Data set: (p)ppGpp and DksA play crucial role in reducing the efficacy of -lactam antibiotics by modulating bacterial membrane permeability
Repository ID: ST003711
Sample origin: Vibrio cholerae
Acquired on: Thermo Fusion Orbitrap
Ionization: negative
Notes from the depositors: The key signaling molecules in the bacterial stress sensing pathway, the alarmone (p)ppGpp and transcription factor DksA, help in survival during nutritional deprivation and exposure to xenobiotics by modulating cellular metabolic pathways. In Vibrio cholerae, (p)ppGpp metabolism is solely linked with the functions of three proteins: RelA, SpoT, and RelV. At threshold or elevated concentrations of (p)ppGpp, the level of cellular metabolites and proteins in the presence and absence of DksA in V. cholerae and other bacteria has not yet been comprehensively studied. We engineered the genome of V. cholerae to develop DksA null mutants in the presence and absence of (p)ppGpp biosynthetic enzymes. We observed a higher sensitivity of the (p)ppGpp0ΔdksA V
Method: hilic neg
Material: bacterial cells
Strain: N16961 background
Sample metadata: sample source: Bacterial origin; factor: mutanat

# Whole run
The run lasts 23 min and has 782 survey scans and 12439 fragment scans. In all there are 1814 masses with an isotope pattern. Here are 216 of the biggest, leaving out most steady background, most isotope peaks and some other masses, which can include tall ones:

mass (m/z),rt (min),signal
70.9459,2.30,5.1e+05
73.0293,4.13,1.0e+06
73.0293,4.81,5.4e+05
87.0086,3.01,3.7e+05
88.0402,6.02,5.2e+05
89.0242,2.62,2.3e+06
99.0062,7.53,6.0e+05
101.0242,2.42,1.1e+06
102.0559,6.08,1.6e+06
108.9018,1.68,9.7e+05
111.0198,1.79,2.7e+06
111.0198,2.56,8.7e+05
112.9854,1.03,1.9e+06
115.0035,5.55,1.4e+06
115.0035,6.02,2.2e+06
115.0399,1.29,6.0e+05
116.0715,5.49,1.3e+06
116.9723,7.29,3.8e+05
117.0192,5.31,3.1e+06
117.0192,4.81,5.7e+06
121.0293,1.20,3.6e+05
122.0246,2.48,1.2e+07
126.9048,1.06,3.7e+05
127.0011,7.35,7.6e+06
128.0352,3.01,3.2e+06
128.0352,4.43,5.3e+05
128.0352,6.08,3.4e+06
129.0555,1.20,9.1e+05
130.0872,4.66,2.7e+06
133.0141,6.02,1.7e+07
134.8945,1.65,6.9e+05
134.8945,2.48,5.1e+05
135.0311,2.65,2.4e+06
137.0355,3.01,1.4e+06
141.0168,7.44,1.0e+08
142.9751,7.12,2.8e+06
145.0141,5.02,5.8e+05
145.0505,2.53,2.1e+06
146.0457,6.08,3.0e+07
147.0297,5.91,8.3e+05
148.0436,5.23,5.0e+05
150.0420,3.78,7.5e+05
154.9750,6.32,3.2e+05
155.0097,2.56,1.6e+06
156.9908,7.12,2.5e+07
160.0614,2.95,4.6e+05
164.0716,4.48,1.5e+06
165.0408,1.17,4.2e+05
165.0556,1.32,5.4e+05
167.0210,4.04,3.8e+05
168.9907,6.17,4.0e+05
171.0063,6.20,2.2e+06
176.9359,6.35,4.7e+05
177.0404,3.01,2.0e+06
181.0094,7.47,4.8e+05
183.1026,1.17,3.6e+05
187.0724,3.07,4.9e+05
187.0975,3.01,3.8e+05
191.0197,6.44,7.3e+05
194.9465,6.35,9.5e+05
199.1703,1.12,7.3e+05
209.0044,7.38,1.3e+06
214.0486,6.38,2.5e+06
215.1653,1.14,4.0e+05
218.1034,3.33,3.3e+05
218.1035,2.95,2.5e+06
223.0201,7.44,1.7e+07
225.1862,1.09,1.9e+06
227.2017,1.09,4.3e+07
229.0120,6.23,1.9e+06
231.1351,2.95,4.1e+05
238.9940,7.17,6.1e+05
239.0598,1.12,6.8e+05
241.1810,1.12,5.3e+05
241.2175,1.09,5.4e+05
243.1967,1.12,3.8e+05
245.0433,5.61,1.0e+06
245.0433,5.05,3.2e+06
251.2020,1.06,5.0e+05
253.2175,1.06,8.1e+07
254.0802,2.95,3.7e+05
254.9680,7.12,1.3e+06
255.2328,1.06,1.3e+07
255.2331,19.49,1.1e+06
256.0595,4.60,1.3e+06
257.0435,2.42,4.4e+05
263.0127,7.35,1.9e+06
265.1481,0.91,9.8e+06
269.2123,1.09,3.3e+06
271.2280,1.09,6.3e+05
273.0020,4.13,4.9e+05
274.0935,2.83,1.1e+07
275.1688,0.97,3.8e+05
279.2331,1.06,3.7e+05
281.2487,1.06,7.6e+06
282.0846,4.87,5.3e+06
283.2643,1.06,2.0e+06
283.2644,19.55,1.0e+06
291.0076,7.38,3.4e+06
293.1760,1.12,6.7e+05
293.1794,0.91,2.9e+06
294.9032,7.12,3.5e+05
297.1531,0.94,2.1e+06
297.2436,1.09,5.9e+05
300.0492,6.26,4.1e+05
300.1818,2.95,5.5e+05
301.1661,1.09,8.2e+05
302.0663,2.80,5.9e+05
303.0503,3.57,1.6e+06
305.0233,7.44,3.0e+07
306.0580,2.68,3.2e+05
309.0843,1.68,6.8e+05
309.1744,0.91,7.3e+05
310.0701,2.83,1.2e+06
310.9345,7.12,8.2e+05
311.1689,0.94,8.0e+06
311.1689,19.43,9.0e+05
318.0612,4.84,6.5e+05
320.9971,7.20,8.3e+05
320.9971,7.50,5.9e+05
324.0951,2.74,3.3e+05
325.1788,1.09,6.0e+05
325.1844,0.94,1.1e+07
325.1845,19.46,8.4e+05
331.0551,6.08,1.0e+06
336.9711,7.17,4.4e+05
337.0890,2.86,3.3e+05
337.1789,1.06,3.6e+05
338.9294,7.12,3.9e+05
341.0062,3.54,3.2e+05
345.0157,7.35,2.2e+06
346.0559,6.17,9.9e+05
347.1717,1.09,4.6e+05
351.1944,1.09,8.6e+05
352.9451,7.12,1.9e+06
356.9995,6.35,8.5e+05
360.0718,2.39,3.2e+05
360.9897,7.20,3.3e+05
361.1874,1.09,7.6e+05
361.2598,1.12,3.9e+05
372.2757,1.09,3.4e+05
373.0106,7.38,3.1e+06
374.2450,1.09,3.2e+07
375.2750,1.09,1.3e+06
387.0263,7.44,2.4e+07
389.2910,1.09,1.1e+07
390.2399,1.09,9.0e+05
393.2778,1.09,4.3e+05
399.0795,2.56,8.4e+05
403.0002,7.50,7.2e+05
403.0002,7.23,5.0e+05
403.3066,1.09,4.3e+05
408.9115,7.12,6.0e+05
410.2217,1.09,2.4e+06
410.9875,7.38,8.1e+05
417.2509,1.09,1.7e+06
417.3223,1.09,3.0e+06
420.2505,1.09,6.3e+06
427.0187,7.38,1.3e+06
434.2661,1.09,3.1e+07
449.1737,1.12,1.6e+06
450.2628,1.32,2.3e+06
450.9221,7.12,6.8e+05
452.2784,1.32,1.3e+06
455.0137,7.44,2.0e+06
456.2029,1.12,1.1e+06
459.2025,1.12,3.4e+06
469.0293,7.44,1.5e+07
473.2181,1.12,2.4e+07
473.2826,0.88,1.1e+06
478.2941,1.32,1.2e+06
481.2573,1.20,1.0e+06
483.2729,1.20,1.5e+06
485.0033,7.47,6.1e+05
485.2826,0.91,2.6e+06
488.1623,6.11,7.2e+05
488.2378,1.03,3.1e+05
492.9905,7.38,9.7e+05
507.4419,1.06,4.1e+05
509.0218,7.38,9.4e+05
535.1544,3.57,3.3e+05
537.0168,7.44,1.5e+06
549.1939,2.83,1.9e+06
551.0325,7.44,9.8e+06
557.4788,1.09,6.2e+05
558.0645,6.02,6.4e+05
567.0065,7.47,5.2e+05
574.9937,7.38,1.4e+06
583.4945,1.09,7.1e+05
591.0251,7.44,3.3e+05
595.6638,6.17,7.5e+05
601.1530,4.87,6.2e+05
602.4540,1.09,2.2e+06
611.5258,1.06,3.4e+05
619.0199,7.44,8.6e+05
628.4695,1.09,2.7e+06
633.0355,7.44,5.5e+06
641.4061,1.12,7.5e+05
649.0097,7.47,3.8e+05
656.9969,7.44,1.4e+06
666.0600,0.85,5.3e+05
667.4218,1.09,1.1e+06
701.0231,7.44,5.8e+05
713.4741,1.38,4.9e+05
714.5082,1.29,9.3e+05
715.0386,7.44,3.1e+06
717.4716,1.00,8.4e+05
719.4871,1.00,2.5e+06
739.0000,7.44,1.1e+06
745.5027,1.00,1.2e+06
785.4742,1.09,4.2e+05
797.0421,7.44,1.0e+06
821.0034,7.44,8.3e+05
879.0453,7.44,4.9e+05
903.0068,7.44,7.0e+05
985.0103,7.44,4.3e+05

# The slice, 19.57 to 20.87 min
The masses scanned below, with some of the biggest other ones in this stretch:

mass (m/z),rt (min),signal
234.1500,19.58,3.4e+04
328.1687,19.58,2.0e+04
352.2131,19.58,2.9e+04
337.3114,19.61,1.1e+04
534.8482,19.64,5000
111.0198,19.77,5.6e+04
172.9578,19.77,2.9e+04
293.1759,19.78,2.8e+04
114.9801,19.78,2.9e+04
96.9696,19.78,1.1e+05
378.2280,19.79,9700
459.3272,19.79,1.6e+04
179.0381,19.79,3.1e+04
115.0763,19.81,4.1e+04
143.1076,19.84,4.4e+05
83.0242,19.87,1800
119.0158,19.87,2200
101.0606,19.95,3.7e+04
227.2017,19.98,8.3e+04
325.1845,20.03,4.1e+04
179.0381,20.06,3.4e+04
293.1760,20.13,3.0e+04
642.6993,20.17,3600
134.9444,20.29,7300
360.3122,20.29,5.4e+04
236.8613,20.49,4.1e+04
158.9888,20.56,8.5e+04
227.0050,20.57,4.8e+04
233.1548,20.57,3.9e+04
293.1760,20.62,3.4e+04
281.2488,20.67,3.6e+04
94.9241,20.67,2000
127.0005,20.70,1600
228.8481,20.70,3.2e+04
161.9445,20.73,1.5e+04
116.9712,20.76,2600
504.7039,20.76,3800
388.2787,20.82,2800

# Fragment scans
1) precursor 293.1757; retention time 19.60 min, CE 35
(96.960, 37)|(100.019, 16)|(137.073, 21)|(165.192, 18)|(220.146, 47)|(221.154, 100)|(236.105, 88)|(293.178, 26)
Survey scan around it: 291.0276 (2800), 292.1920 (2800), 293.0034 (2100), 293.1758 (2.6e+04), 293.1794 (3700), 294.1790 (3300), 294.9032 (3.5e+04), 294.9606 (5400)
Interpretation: Ion formula C17H25O4-; adduct and structure open. Estimated probability 1.00.
Peak assignments:
  236.105: C13H16O4-•
  221.154: C14H21O2-
  220.146: C14H20O2-•

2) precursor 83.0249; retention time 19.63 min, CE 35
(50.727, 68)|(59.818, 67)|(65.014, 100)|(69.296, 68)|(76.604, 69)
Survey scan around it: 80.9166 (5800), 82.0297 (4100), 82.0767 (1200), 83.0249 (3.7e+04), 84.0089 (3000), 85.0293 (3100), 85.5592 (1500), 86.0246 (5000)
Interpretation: Ion formula C3H3N2O-; adduct and structure open. A better scan would help confirm this. Some main peaks are unassigned, so the spectrum may be mixed.

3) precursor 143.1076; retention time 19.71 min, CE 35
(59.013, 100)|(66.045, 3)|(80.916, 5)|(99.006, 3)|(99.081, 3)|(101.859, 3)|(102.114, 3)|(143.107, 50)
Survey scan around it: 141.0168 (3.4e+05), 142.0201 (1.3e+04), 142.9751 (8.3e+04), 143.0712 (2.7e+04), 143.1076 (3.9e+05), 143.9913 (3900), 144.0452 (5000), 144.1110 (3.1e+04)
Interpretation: Ion C8H15O2-, likely [M-H]- of C8H16O2; structure open. Estimated probability 0.79.
Ranked candidates for C8H16O2 [M-H]-:
  octanoate, CCCCCCCC(=O)O, p=0.33
  Hexyl acetate, CCCCCCOC(C)=O, p=0.04
  other, p=0.63
Peak assignments:
  143.107: C8H15O2- (precursor)
  59.013: C2H3O2-

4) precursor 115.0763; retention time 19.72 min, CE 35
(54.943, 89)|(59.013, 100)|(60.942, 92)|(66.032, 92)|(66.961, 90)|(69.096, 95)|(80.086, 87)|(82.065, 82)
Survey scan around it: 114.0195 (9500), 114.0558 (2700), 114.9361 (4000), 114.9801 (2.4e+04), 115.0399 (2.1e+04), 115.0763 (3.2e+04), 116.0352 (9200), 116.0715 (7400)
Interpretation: Ion formula C6H11O2-; adduct and structure open. Some main peaks are unassigned, so the spectrum may be mixed. The spectrum may be mixed.

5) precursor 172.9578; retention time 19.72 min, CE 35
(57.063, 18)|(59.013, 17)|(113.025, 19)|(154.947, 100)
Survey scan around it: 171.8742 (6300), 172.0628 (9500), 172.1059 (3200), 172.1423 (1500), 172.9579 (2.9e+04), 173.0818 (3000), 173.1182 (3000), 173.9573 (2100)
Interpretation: Reads as inorganic or metal-containing ion. A better scan would help confirm this. Estimated probability 0.78.

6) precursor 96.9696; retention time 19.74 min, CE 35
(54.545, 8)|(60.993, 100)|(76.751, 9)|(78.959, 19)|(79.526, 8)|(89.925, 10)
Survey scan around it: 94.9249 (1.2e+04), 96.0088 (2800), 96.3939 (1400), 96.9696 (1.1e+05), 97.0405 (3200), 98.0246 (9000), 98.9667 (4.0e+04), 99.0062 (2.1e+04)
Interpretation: Ion formula probably CH2ClO3-. Estimated probability 0.88.
Ranked candidates:
  chloromethanetriol, OC(O)(O)Cl as [M-H]-, p=0.26
  Carbonic acid, O=C(O)O as [M+Cl]-, p=0.15
  other, p=0.59
Peak assignments:
  78.959: CClO2-
  60.993: CHO3-

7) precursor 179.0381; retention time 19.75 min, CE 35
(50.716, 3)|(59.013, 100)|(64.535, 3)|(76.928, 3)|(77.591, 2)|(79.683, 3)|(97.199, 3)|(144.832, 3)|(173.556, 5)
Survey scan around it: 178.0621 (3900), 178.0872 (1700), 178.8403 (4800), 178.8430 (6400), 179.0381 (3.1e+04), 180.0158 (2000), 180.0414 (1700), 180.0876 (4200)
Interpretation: Ion C6H11O4S-, likely [M-H]- of C6H12O4S; structure open. Estimated probability 0.90.
Peak assignments:
  59.013: C2H3O2-

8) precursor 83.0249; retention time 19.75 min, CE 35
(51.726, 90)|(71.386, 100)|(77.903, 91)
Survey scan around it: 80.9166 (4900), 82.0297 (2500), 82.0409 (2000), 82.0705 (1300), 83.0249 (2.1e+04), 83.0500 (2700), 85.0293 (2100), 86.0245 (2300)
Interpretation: Ion formula C3H3N2O-; adduct and structure open. A better scan would help confirm this. Some main peaks are unassigned, so the spectrum may be mixed.

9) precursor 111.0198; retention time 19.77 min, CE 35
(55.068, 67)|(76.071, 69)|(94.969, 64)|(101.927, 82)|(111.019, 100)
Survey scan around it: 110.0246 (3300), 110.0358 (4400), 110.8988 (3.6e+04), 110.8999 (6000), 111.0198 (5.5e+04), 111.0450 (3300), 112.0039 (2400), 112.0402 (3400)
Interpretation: Ion formula probably C4H3N2O2-. Some main peaks are unassigned, so the spectrum may be mixed.

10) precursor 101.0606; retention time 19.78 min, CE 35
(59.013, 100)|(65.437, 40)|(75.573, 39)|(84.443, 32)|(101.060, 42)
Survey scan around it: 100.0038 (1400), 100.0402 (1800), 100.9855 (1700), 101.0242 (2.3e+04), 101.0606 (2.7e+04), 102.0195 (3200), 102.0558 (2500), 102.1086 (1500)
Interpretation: Ion formula C5H9O2-; adduct and structure open. A better scan would help confirm this.

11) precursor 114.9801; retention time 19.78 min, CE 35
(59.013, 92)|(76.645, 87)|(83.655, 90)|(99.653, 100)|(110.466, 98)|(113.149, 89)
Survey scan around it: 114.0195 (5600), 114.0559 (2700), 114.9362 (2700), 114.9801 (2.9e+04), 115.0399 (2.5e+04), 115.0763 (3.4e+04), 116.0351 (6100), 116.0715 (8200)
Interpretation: Ion formula probably CH4ClO4-. This ion alone may not settle the call. Some main peaks are unassigned, so the spectrum may be mixed. The spectrum may be mixed.

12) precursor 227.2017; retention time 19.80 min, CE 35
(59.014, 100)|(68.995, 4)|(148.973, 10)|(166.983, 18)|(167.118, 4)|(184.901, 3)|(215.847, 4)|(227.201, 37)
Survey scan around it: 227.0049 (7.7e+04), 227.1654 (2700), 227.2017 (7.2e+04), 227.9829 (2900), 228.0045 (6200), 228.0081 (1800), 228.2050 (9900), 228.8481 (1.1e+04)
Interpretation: Ion C14H27O2-, likely [M-H]- of C14H28O2; structure open. Estimated probability 0.94. Likely class: Fatty Acyls.
Ranked candidates for C14H28O2 [M-H]-:
  Dodecyl acetate, CCCCCCCCCCCCOC(C)=O, p=0.11
  Myristic acid, CCCCCCCCCCCCCC(=O)O, p=0.10
  other, p=0.79
Peak assignments:
  227.201: C14H27O2- (precursor)
  59.014: C2H3O2-

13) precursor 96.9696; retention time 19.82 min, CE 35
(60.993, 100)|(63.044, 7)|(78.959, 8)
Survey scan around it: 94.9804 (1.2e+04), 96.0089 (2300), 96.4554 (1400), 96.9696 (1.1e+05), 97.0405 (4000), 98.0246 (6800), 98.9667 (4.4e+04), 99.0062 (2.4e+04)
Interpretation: Ion formula CH2ClO3-; adduct and structure open. Estimated probability 0.90.
Ranked candidates:
  chloromethanetriol, OC(O)(O)Cl as [M-H]-, p=0.26
  Carbonic acid, O=C(O)O as [M+Cl]-, p=0.15
  other, p=0.59
Peak assignments:
  78.959: CClO2-
  60.993: CHO3-

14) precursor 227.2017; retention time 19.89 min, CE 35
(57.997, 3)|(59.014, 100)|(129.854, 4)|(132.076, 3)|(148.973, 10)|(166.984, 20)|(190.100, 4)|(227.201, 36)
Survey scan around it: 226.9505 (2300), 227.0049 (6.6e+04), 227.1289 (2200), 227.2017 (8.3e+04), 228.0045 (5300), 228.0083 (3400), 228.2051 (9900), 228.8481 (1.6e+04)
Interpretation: Ion C14H27O2-, likely [M-H]- of C14H28O2; structure open. Estimated probability 0.94. Likely class: Fatty Acyls.
Ranked candidates for C14H28O2 [M-H]-:
  Dodecyl acetate, CCCCCCCCCCCCOC(C)=O, p=0.11
  Myristic acid, CCCCCCCCCCCCCC(=O)O, p=0.10
  other, p=0.79
Peak assignments:
  227.201: C14H27O2- (precursor)
  59.014: C2H3O2-

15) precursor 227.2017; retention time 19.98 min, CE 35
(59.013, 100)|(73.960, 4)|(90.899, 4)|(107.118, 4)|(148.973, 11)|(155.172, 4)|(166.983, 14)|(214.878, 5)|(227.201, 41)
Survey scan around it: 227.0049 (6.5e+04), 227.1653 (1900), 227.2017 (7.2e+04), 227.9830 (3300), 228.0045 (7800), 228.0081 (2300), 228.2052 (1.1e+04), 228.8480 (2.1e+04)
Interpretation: Ion C14H27O2-, likely [M-H]- of C14H28O2; structure open. Estimated probability 0.93.
Ranked candidates for C14H28O2 [M-H]-:
  Dodecyl acetate, CCCCCCCCCCCCOC(C)=O, p=0.11
  Myristic acid, CCCCCCCCCCCCCC(=O)O, p=0.10
  other, p=0.79
Peak assignments:
  227.201: C14H27O2- (precursor)
  59.013: C2H3O2-

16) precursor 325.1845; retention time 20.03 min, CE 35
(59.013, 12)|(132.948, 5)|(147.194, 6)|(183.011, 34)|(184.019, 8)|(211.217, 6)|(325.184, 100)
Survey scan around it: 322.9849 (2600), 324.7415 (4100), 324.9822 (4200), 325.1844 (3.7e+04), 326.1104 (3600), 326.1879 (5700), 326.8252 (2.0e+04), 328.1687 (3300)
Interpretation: Ion C18H29O3S-, likely [M-H]- of C18H30O3S; structure open. Estimated probability 0.94.
Ranked candidates for C18H30O3S [M-H]-:
  4-dodecan-3-ylbenzenesulfonic acid, CCCCCCCCCC(CC)c1ccc(S(=O)(=O)O)cc1, p=0.17
  4-dodecan-2-ylbenzenesulfonic acid, CCCCCCCCCCC(C)c1ccc(S(=O)(=O)O)cc1, p=0.11
  Dodecylbenzenesulfonic acid, CCCCCCCCCCCCc1ccc(S(=O)(=O)O)cc1, p=0.11
  4-dodecan-4-ylbenzenesulfonic acid, CCCCCCCCC(CCC)c1ccc(S(=O)(=O)O)cc1, p=0.04
  4-dodecan-5-ylbenzenesulfonic acid, CCCCCCCC(CCCC)c1ccc(S(=O)(=O)O)cc1, p=0.03
  other, p=0.54
Peak assignments:
  325.184: C18H29O3S- (precursor)
  184.019: C8H8O3S-•
  183.011: C8H7O3S-
  59.013: C2H3O2-

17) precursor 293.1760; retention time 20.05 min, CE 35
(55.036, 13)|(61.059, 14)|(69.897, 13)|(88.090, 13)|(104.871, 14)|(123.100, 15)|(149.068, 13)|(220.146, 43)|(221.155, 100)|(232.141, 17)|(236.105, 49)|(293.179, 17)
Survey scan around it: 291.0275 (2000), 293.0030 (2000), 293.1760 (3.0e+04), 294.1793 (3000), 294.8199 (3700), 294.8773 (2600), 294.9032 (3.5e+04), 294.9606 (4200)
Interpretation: Ion formula C17H25O4-; adduct and structure open. Estimated probability 1.00.
Peak assignments:
  236.105: C13H16O4-•
  221.155: C14H21O2-
  220.146: C14H20O2-•

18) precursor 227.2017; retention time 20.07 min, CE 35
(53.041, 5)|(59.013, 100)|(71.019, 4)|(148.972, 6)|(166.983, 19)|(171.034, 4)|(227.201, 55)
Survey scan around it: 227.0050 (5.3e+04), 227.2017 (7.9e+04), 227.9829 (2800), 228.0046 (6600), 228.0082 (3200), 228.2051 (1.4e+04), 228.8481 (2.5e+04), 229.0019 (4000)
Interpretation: Ion C14H27O2-, likely [M-H]- of C14H28O2; structure open. Estimated probability 0.94. Likely class: Fatty Acyls.
Ranked candidates for C14H28O2 [M-H]-:
  Dodecyl acetate, CCCCCCCCCCCCOC(C)=O, p=0.11
  Myristic acid, CCCCCCCCCCCCCC(=O)O, p=0.10
  other, p=0.79
Peak assignments:
  227.201: C14H27O2- (precursor)
  59.013: C2H3O2-

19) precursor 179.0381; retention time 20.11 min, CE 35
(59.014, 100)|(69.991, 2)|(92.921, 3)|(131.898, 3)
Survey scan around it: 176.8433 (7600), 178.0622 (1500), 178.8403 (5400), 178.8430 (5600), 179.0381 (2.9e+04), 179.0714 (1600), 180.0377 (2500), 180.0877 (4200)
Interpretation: Ion C6H11O4S-, likely [M-H]- of C6H12O4S; structure open. Estimated probability 0.90.
Peak assignments:
  59.014: C2H3O2-

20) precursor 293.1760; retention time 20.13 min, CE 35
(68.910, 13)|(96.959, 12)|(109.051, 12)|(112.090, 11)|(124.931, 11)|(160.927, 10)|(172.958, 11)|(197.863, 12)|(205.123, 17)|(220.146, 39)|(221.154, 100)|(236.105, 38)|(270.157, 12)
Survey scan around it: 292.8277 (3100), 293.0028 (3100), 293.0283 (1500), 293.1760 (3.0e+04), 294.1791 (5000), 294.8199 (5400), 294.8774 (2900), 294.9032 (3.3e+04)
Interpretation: Ion formula C17H25O4-; adduct and structure open. Estimated probability 1.00.
Peak assignments:
  236.105: C13H16O4-•
  221.154: C14H21O2-
  220.146: C14H20O2-•
  205.123: C13H17O2-
  109.051: C3H9O4-

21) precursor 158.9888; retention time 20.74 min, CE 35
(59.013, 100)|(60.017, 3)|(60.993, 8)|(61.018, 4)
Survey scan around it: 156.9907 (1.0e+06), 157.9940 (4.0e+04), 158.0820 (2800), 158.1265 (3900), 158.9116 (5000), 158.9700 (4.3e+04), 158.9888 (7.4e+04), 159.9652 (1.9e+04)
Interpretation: Candidate ion formulas, none certain: C3H8ClO3S- 0.10.

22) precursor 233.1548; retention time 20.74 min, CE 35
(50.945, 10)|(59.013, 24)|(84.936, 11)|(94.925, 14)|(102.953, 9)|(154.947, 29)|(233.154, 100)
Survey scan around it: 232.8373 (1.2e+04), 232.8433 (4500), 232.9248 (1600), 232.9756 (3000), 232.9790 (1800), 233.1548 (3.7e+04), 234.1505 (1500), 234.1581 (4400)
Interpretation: Ion formula probably C15H21O2-. A better scan would help confirm this.

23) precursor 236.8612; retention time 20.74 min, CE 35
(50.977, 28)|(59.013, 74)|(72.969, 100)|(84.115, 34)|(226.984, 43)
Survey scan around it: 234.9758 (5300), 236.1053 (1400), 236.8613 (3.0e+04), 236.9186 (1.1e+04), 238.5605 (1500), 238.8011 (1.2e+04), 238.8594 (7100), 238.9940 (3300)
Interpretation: Reads as inorganic or metal-containing ion. Estimated probability 0.65.

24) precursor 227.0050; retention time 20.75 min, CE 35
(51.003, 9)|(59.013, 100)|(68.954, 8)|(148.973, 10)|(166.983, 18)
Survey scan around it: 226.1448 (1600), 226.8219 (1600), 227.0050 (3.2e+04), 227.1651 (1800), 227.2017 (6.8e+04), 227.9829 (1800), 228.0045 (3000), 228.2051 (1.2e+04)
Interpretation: Candidate ion formulas, none certain: C6H11O5S2- 0.66. If right, neutral C6H12O5S2, [M-H]-. Assuming C6H11O5S2-: assigned ions: 166.983 C4H7O3S2-, 148.973 C4H5O2S2-, 59.013 C2H3O2-. The spectrum may be mixed.

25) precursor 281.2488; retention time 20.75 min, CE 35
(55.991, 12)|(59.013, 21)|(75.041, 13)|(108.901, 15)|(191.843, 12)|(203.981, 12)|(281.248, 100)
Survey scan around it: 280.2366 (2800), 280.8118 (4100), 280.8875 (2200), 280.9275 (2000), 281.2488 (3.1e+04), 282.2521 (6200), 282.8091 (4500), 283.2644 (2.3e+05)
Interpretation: Ion formula probably C18H33O2-.

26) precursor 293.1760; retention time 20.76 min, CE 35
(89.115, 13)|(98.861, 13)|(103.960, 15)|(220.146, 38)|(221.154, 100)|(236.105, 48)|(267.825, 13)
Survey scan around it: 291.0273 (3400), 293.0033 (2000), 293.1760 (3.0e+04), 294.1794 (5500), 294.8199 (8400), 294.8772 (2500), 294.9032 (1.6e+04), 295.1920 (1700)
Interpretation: Candidate ion formulas, none certain: C17H25O4- 0.80.

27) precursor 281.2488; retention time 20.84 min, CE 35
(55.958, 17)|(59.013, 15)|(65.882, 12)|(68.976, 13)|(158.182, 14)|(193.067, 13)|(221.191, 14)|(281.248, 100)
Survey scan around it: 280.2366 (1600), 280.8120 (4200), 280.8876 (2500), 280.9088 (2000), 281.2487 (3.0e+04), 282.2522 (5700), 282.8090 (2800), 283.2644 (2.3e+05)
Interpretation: Ion formula probably C18H33O2-.

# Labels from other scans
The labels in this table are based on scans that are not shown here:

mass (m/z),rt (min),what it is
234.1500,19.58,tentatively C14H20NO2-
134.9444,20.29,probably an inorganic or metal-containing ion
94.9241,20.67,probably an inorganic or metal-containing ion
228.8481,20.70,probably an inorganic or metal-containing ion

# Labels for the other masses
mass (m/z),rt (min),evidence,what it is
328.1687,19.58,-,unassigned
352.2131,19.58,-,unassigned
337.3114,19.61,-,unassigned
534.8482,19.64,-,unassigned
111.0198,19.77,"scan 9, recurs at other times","tentatively C4H3N2O2- (the spectrum may be mixed) (perhaps background, or a peak's tail)"
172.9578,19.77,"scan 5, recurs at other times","probably an inorganic or metal-containing ion (perhaps background, or a peak's tail)"
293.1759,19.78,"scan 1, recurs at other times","C17H25O4- (perhaps background, or a peak's tail)"
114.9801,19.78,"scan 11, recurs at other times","tentatively CH4ClO4- (the spectrum may be mixed) (perhaps background, or a peak's tail)"
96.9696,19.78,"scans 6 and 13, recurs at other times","tentatively CH2ClO3- (perhaps background, or a peak's tail)"
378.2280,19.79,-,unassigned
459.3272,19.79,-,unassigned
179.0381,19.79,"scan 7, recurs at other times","probably C6H12O4S [M-H]- (perhaps background, or a peak's tail)"
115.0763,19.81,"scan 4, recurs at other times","probably C6H11O2- (the spectrum may be mixed) (perhaps background, or a peak's tail)"
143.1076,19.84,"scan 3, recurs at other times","probably C8H16O2 [M-H]- (perhaps background, or a peak's tail)"
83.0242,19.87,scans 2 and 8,probably C3H3N2O- (the spectrum may be mixed)
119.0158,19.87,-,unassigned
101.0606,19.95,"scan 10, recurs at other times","probably C5H9O2- (perhaps background, or a peak's tail)"
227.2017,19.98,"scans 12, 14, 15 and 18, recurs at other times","probably C14H28O2 [M-H]- (perhaps background, or a peak's tail)"
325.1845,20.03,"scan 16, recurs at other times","probably C18H30O3S [M-H]- (perhaps background, or a peak's tail)"
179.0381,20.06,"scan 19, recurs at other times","probably C6H12O4S [M-H]- (perhaps background, or a peak's tail)"
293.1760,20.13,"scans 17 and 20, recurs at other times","C17H25O4- (perhaps background, or a peak's tail)"
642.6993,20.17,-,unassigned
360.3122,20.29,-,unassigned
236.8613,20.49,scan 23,probably an inorganic or metal-containing ion
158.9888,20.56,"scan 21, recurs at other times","unassigned (perhaps background, or a peak's tail)"
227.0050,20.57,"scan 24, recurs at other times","unassigned (perhaps background, or a peak's tail)"
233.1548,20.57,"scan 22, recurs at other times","tentatively C15H21O2- (perhaps background, or a peak's tail)"
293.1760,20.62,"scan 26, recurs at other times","unassigned (perhaps background, or a peak's tail)"
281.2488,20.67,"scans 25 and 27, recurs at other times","tentatively C18H33O2- (perhaps background, or a peak's tail)"
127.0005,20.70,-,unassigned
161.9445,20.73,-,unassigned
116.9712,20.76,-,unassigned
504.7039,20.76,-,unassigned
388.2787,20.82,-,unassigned